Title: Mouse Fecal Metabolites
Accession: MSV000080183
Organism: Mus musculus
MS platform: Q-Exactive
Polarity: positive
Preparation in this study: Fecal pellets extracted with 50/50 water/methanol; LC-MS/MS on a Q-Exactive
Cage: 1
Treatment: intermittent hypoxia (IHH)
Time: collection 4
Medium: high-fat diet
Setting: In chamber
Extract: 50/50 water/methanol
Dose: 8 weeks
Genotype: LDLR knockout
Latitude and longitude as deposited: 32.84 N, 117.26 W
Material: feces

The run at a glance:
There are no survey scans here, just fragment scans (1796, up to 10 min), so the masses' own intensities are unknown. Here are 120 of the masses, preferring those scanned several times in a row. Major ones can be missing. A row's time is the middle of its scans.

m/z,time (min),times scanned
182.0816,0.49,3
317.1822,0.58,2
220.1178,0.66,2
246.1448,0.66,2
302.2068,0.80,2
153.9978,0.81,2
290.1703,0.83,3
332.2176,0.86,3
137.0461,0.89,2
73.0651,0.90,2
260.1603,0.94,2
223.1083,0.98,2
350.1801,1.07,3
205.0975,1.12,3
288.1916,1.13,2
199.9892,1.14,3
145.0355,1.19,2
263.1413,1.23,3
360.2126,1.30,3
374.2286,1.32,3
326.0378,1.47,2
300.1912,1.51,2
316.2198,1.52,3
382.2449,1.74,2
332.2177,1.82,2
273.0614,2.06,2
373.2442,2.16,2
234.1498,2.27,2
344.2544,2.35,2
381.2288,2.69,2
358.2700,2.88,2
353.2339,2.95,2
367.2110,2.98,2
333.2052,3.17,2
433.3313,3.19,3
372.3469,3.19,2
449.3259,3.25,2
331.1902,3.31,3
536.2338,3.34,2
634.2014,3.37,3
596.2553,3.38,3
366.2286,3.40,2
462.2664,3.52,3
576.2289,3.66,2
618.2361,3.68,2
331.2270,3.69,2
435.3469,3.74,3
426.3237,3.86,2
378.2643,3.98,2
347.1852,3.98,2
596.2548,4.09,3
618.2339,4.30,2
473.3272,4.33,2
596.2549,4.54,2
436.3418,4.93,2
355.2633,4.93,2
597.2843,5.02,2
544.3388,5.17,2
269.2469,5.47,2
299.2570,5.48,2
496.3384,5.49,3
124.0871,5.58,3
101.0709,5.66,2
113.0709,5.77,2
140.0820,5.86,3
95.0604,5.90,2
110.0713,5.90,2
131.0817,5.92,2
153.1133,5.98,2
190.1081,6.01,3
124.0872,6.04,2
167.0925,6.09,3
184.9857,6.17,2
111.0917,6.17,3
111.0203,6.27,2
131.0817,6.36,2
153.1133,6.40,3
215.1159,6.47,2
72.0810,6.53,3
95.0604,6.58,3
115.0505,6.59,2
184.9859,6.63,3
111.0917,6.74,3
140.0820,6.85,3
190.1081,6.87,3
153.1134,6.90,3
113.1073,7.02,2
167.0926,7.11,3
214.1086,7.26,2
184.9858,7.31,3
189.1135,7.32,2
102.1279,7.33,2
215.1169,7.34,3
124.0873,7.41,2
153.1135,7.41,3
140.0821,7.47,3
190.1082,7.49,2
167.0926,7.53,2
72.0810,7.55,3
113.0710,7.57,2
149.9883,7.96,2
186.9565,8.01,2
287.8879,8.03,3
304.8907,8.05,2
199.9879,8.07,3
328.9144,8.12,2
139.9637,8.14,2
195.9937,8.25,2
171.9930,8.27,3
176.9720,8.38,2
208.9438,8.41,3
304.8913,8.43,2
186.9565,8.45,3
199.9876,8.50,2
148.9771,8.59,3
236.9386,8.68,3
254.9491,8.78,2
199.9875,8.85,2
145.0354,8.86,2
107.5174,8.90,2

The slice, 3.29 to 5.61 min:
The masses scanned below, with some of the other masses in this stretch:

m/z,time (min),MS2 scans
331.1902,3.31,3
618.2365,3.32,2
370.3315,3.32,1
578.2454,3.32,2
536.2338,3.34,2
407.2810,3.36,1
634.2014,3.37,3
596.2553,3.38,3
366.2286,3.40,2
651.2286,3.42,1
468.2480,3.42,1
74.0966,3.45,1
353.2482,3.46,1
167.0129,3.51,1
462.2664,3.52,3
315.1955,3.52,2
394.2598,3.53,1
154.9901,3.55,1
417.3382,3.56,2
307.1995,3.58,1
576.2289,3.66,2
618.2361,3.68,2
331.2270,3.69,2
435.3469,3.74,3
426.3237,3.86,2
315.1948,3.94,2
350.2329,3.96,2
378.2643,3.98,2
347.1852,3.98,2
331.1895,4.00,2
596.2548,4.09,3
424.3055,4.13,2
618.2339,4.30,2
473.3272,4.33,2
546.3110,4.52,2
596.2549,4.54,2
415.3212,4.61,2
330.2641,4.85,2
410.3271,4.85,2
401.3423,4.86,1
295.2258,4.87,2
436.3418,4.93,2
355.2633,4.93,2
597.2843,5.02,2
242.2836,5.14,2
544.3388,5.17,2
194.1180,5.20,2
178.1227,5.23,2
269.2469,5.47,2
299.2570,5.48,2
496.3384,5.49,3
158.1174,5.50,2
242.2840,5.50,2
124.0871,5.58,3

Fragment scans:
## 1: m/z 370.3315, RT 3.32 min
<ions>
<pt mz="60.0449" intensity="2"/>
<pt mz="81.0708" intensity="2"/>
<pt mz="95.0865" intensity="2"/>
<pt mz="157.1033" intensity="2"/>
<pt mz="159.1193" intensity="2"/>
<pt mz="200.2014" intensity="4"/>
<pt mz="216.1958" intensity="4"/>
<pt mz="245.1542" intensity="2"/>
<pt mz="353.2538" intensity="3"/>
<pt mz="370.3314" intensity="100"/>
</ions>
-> The ion is C22H44NO3+. This scan alone may not settle the call.

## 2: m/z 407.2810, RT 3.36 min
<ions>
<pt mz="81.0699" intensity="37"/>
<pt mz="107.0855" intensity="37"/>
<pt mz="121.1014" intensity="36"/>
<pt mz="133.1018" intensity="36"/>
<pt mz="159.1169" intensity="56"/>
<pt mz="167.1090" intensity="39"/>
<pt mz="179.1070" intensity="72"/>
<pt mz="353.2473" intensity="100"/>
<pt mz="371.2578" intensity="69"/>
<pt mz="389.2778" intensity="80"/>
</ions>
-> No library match. No confident formula. Low-mass fragments fit 159.1169 C12H15+, 133.1018 C10H13+, 121.1014 C9H13+, 107.0855 C8H11+, 81.0699 C6H9+.

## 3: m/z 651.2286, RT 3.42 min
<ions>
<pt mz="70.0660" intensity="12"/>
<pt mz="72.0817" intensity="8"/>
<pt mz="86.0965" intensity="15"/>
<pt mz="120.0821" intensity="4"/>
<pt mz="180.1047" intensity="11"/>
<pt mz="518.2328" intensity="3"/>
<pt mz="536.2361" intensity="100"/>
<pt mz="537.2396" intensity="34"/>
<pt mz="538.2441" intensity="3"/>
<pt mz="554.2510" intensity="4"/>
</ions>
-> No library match. No confident formula. Low-mass fragments fit 86.0965 C5H12N+, 72.0817 C4H10N+, 70.0660 C4H8N+.

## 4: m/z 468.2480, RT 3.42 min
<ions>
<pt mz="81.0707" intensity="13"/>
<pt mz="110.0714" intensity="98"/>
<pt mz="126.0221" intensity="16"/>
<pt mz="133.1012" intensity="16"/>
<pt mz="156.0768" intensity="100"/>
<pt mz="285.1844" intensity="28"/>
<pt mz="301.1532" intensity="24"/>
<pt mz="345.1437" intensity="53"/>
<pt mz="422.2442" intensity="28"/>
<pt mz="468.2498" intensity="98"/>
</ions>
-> Best ion formula, uncertain: C26H34N3O5+.
Fragment ions:
81.0707 C6H9+
110.0714 C5H8N3+
133.1012 C10H13+
156.0768 C6H10N3O2+
285.1844 C19H25O2+ loss of C7H9N3O3
301.1532 C17H21N2O3+ loss of C9H13NO2
345.1437 C18H21N2O5+ loss of C8H13N
422.2442 C25H32N3O3+ loss of CH2O2
468.2498 C26H34N3O5+ precursor

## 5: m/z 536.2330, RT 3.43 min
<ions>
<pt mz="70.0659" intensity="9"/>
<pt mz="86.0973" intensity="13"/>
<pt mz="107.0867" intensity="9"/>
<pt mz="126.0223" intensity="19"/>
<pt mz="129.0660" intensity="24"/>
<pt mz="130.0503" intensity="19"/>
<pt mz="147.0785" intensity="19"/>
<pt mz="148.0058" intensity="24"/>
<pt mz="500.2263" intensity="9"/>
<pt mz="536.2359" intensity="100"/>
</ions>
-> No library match. No confident formula. Low-mass fragments fit 130.0503 C5H8NO3+, 86.0973 C5H12N+, 70.0659 C4H8N+.

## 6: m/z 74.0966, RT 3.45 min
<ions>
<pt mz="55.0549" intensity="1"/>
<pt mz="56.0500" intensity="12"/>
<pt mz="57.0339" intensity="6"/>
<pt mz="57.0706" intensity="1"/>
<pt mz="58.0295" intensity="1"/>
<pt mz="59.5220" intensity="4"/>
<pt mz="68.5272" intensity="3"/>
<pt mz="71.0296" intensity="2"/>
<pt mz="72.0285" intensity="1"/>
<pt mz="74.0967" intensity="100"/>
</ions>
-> Best ion formula, uncertain: C4H12N+.

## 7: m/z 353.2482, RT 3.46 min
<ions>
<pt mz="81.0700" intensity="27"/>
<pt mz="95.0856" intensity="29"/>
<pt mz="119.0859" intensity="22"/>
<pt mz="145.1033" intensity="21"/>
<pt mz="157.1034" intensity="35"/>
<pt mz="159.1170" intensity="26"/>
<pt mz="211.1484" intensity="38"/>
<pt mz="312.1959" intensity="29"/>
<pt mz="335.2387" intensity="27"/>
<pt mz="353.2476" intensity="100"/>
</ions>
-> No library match. No confident formula. Neutral losses: H2O to 335.2387. Low-mass fragments fit 159.1170 C12H15+, 119.0859 C9H11+, 95.0856 C7H11+, 81.0700 C6H9+.

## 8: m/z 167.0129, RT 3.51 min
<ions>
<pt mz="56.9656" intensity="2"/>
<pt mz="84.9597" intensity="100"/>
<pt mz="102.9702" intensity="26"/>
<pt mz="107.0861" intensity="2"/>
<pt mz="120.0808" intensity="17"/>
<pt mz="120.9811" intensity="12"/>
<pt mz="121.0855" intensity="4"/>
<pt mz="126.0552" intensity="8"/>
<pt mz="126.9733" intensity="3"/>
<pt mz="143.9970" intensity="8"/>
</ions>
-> Likely calcium adduct ion: CaC5H7N2O2+. This scan alone may not settle the call.

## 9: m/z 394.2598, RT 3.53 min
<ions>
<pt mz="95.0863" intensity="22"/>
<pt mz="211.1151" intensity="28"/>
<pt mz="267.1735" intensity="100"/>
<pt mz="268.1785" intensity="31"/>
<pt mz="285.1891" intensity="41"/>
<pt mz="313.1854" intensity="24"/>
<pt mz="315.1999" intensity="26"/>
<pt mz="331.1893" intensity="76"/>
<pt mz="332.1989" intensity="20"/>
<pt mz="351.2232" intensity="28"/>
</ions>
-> Likely formula C22H32O5 ([M+NH4]+, ion C22H36NO5+). This scan alone may not settle the call.
Fragment ions:
95.0863 C7H11+
267.1735 C19H23O+
331.1893 C20H27O4+
332.1989 C20H28O4+•

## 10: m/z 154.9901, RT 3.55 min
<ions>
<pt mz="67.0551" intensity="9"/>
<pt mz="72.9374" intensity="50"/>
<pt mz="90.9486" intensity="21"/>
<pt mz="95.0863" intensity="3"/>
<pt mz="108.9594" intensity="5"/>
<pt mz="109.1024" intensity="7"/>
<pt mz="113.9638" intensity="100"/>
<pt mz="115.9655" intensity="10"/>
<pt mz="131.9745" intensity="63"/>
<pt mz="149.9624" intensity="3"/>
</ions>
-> Reads as inorganic or metal-containing ion.

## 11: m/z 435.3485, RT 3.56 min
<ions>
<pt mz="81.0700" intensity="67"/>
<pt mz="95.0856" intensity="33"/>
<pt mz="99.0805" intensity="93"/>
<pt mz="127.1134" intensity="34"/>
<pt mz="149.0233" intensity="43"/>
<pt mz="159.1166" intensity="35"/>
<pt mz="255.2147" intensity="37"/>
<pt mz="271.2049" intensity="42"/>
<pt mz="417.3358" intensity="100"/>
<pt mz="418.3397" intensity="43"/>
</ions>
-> Likely formula C27H46O4 ([M+H]+, ion C27H47O4+). Class: Steroids and steroid derivatives.
Fragment ions:
81.0700 C6H9+
95.0856 C7H11+
99.0805 C6H11O+
149.0233 C8H5O3+
159.1166 C12H15+
417.3358 C27H45O3+ loss of H2O

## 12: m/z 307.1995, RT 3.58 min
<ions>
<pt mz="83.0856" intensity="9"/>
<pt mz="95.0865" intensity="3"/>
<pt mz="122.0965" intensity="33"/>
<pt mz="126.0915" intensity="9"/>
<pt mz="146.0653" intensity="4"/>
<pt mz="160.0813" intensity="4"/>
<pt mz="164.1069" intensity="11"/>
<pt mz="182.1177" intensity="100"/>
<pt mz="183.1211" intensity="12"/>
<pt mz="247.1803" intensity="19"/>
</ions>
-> Best ion formula, uncertain: C17H27N2O3+.
Fragment ions:
83.0856 C6H11+
122.0965 C8H12N+ loss of C9H15NO3
126.0915 C7H12NO+ loss of C10H15NO2
164.1069 C10H14NO+ loss of C7H13NO2
182.1177 C10H16NO2+ loss of C7H11NO
247.1803 C15H23N2O+ loss of C2H4O2

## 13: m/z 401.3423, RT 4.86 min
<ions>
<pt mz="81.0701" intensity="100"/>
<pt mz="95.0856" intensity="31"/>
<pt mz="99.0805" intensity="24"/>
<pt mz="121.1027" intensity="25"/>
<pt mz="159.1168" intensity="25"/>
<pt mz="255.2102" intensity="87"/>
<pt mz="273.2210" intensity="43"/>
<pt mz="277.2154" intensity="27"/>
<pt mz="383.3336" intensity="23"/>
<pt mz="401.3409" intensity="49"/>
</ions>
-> The ion is C27H45O2+. This scan alone may not settle the call.
Fragment ions:
81.0701 C6H9+
95.0856 C7H11+
99.0805 C6H11O+
159.1168 C12H15+
255.2102 C19H27+ loss of C8H18O2
273.2210 C19H29O+ loss of C8H16O
277.2154 C18H29O2+ loss of C9H16
383.3336 C27H43O+ loss of H2O
401.3409 C27H45O2+ precursor

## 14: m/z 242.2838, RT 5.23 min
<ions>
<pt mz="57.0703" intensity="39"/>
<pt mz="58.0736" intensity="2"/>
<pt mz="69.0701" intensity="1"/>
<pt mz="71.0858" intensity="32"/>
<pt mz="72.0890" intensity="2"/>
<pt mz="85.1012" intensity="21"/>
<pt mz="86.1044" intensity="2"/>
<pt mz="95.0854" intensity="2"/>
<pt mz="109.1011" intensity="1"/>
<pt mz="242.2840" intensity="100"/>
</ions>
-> The ion is C16H36N+. Class: Organonitrogen compounds.
Fragment ions:
57.0703 C4H9+ loss of C12H27N
71.0858 C5H11+ loss of C11H25N
85.1012 C6H13+ loss of C10H23N
242.2840 C16H36N+ precursor

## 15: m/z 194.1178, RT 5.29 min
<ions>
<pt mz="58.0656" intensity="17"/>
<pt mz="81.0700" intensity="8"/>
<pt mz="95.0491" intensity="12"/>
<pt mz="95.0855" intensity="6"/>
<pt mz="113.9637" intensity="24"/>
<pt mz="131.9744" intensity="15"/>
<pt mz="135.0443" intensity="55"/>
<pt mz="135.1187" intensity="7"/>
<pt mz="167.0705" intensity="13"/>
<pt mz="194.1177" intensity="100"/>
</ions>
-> The ion is C11H16NO2+.
Fragment ions:
58.0656 C3H8N+ loss of C8H8O2
81.0700 C6H9+ loss of C5H7NO2
95.0491 C6H7O+ loss of C5H9NO
95.0855 C7H11+ loss of C4H5NO2
135.0443 C8H7O2+ loss of C3H9N
194.1177 C11H16NO2+ precursor
Ranked candidates for C11H16NO2 [M]+:
(4-carboxyphenyl)methyl-trimethylazanium, C[N+](C)(C)Cc1ccc(C(=O)O)cc1, p=22%
(3-carboxyphenyl)methyl-trimethylazanium, C[N+](C)(C)Cc1cccc(C(=O)O)c1, p=6%
something else, p=72%

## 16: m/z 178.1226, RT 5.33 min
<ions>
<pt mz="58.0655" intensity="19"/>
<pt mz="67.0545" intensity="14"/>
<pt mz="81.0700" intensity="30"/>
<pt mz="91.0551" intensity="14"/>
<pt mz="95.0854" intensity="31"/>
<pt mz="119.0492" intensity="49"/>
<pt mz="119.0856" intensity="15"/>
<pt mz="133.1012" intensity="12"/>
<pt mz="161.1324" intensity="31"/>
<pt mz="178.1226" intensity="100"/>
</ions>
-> The ion is C11H16NO+.
Fragment ions:
58.0655 C3H8N+ loss of C8H8O
67.0545 C5H7+ loss of C6H9NO
81.0700 C6H9+ loss of C5H7NO
91.0551 C7H7+ loss of C4H9NO
95.0854 C7H11+ loss of C4H5NO
119.0492 C8H7O+ loss of C3H9N
119.0856 C9H11+ loss of C2H5NO
133.1012 C10H13+ loss of CH3NO
178.1226 C11H16NO+ precursor

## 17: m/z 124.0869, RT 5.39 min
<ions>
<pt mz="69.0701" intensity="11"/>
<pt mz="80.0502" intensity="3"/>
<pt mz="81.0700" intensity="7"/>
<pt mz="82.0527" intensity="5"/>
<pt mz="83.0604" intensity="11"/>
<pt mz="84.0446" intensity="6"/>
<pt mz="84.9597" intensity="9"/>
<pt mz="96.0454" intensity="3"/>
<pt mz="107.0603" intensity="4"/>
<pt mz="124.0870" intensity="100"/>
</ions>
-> The ion is C6H10N3+.
Fragment ions:
69.0701 C5H9+ loss of CHN3
80.0502 C5H6N+ loss of CH4N2
83.0604 C4H7N2+ loss of C2H3N
107.0603 C6H7N2+ loss of NH3
124.0870 C6H10N3+ precursor

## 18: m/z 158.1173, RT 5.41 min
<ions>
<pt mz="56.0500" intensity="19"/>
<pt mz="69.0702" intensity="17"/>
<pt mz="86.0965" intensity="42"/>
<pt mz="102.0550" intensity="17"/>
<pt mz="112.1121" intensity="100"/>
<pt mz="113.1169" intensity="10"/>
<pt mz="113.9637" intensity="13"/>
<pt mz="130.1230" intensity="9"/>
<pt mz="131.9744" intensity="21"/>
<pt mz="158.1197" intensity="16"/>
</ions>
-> The ion is C8H16NO2+.
Fragment ions:
56.0500 C3H6N+ loss of C5H10O2
69.0702 C5H9+ loss of C3H7NO2
86.0965 C5H12N+ loss of C3H4O2
102.0550 C4H8NO2+ loss of C4H8
112.1121 C7H14N+ loss of CH2O2
130.1230 C7H16NO+ loss of CO

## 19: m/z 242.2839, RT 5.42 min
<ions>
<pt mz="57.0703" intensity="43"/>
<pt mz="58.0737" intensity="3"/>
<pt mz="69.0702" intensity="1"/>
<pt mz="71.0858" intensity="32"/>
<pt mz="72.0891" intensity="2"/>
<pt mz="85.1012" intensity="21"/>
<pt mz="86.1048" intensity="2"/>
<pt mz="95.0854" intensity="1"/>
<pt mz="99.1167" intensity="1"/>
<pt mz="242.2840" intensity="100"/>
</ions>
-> The ion is C16H36N+. Class: Organonitrogen compounds.
Fragment ions:
57.0703 C4H9+ loss of C12H27N
71.0858 C5H11+ loss of C11H25N
85.1012 C6H13+ loss of C10H23N
242.2840 C16H36N+ precursor

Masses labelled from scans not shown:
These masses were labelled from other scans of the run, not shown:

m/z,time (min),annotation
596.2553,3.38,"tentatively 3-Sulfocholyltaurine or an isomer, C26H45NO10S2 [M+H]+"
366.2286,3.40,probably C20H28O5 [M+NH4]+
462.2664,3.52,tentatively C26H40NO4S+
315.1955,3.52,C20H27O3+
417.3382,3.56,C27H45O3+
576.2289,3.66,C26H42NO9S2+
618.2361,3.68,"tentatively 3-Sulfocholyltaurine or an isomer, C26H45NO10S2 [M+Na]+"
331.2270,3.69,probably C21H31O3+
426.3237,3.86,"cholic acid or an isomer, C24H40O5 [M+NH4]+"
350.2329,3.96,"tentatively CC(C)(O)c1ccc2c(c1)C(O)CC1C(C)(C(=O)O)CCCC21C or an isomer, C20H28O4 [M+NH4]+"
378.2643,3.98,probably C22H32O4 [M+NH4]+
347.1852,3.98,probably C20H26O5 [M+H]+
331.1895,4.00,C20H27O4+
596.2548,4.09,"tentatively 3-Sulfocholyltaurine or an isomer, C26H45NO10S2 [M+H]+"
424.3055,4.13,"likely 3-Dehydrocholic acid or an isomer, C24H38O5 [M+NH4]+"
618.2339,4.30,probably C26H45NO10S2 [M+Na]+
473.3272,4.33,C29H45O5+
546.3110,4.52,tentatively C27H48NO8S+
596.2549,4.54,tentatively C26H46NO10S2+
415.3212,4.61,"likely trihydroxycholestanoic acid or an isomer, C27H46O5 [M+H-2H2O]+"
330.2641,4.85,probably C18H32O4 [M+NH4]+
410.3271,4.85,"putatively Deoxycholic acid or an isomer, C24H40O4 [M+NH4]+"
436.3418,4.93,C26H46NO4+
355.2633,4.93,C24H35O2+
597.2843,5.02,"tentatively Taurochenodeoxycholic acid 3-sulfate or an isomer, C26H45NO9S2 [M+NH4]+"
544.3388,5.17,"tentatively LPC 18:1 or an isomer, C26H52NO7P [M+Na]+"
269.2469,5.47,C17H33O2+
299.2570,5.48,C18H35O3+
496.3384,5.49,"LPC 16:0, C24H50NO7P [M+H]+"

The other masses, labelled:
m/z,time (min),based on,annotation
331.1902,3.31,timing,probably [M+H-H2O]+ of the molecule that gives 366.2286 (C20H28O5)
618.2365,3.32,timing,probably [M+Na]+ of the molecule that gives 596.2553 (tentatively 3-Sulfocholyltaurine or an isomer)
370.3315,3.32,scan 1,probably C22H44NO3+
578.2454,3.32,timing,probably [M+H-H2O]+ of the molecule that gives 596.2553 (tentatively 3-Sulfocholyltaurine or an isomer)
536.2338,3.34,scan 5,unassigned
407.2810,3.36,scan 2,unassigned
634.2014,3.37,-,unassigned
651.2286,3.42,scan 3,unassigned
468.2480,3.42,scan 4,tentatively C26H34N3O5+
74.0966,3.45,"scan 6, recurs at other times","tentatively C4H12N+ (perhaps background, or a peak's tail)"
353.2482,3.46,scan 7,unassigned
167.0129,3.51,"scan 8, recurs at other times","probably a calcium adduct ion (perhaps background, or a peak's tail)"
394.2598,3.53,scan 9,probably C22H32O5 [M+NH4]+
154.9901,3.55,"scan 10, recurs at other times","probably an inorganic or metal-containing ion (perhaps background, or a peak's tail)"
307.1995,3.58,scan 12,tentatively C17H27N2O3+
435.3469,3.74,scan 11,probably C27H46O4 [M+H]+
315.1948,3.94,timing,probably [M+H-H2O]+ of the molecule that gives 350.2329 (C20H28O4)
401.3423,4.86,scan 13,probably C27H45O2+
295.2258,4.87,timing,probably [M+H-H2O]+ of the molecule that gives 330.2641 (C18H32O4)
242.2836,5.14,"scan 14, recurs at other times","C16H36N+ (perhaps background, or a peak's tail)"
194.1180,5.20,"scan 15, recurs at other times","C11H16NO2+ (perhaps background, or a peak's tail)"
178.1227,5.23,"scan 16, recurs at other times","C11H16NO+ (perhaps background, or a peak's tail)"
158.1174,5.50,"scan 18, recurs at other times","C8H16NO2+ (perhaps background, or a peak's tail)"
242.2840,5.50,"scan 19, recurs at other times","C16H36N+ (perhaps background, or a peak's tail)"
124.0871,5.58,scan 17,C6H10N3+

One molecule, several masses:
- At 3.38 min, 3 masses probably come from one molecule, tentatively 3-Sulfocholyltaurine or an isomer (C26H45NO10S2): 596.2553 [M+H]+, 618.2365 [M+Na]+ and 578.2454 [M+H-H2O]+.
- At 3.40 min, 2 masses probably come from one molecule, C20H28O5: 366.2286 [M+NH4]+ and 331.1902 [M+H-H2O]+.
- At 3.96 min, 2 masses probably come from one molecule, tentatively CC(C)(O)c1ccc2c(c1)C(O)CC1C(C)(C(=O)O)CCCC21C or an isomer (C20H28O4): 350.2329 [M+NH4]+ and 315.1948 [M+H-H2O]+.
- At 4.85 min, 2 masses probably come from one molecule, C18H32O4: 330.2641 [M+NH4]+ and 295.2258 [M+H-H2O]+.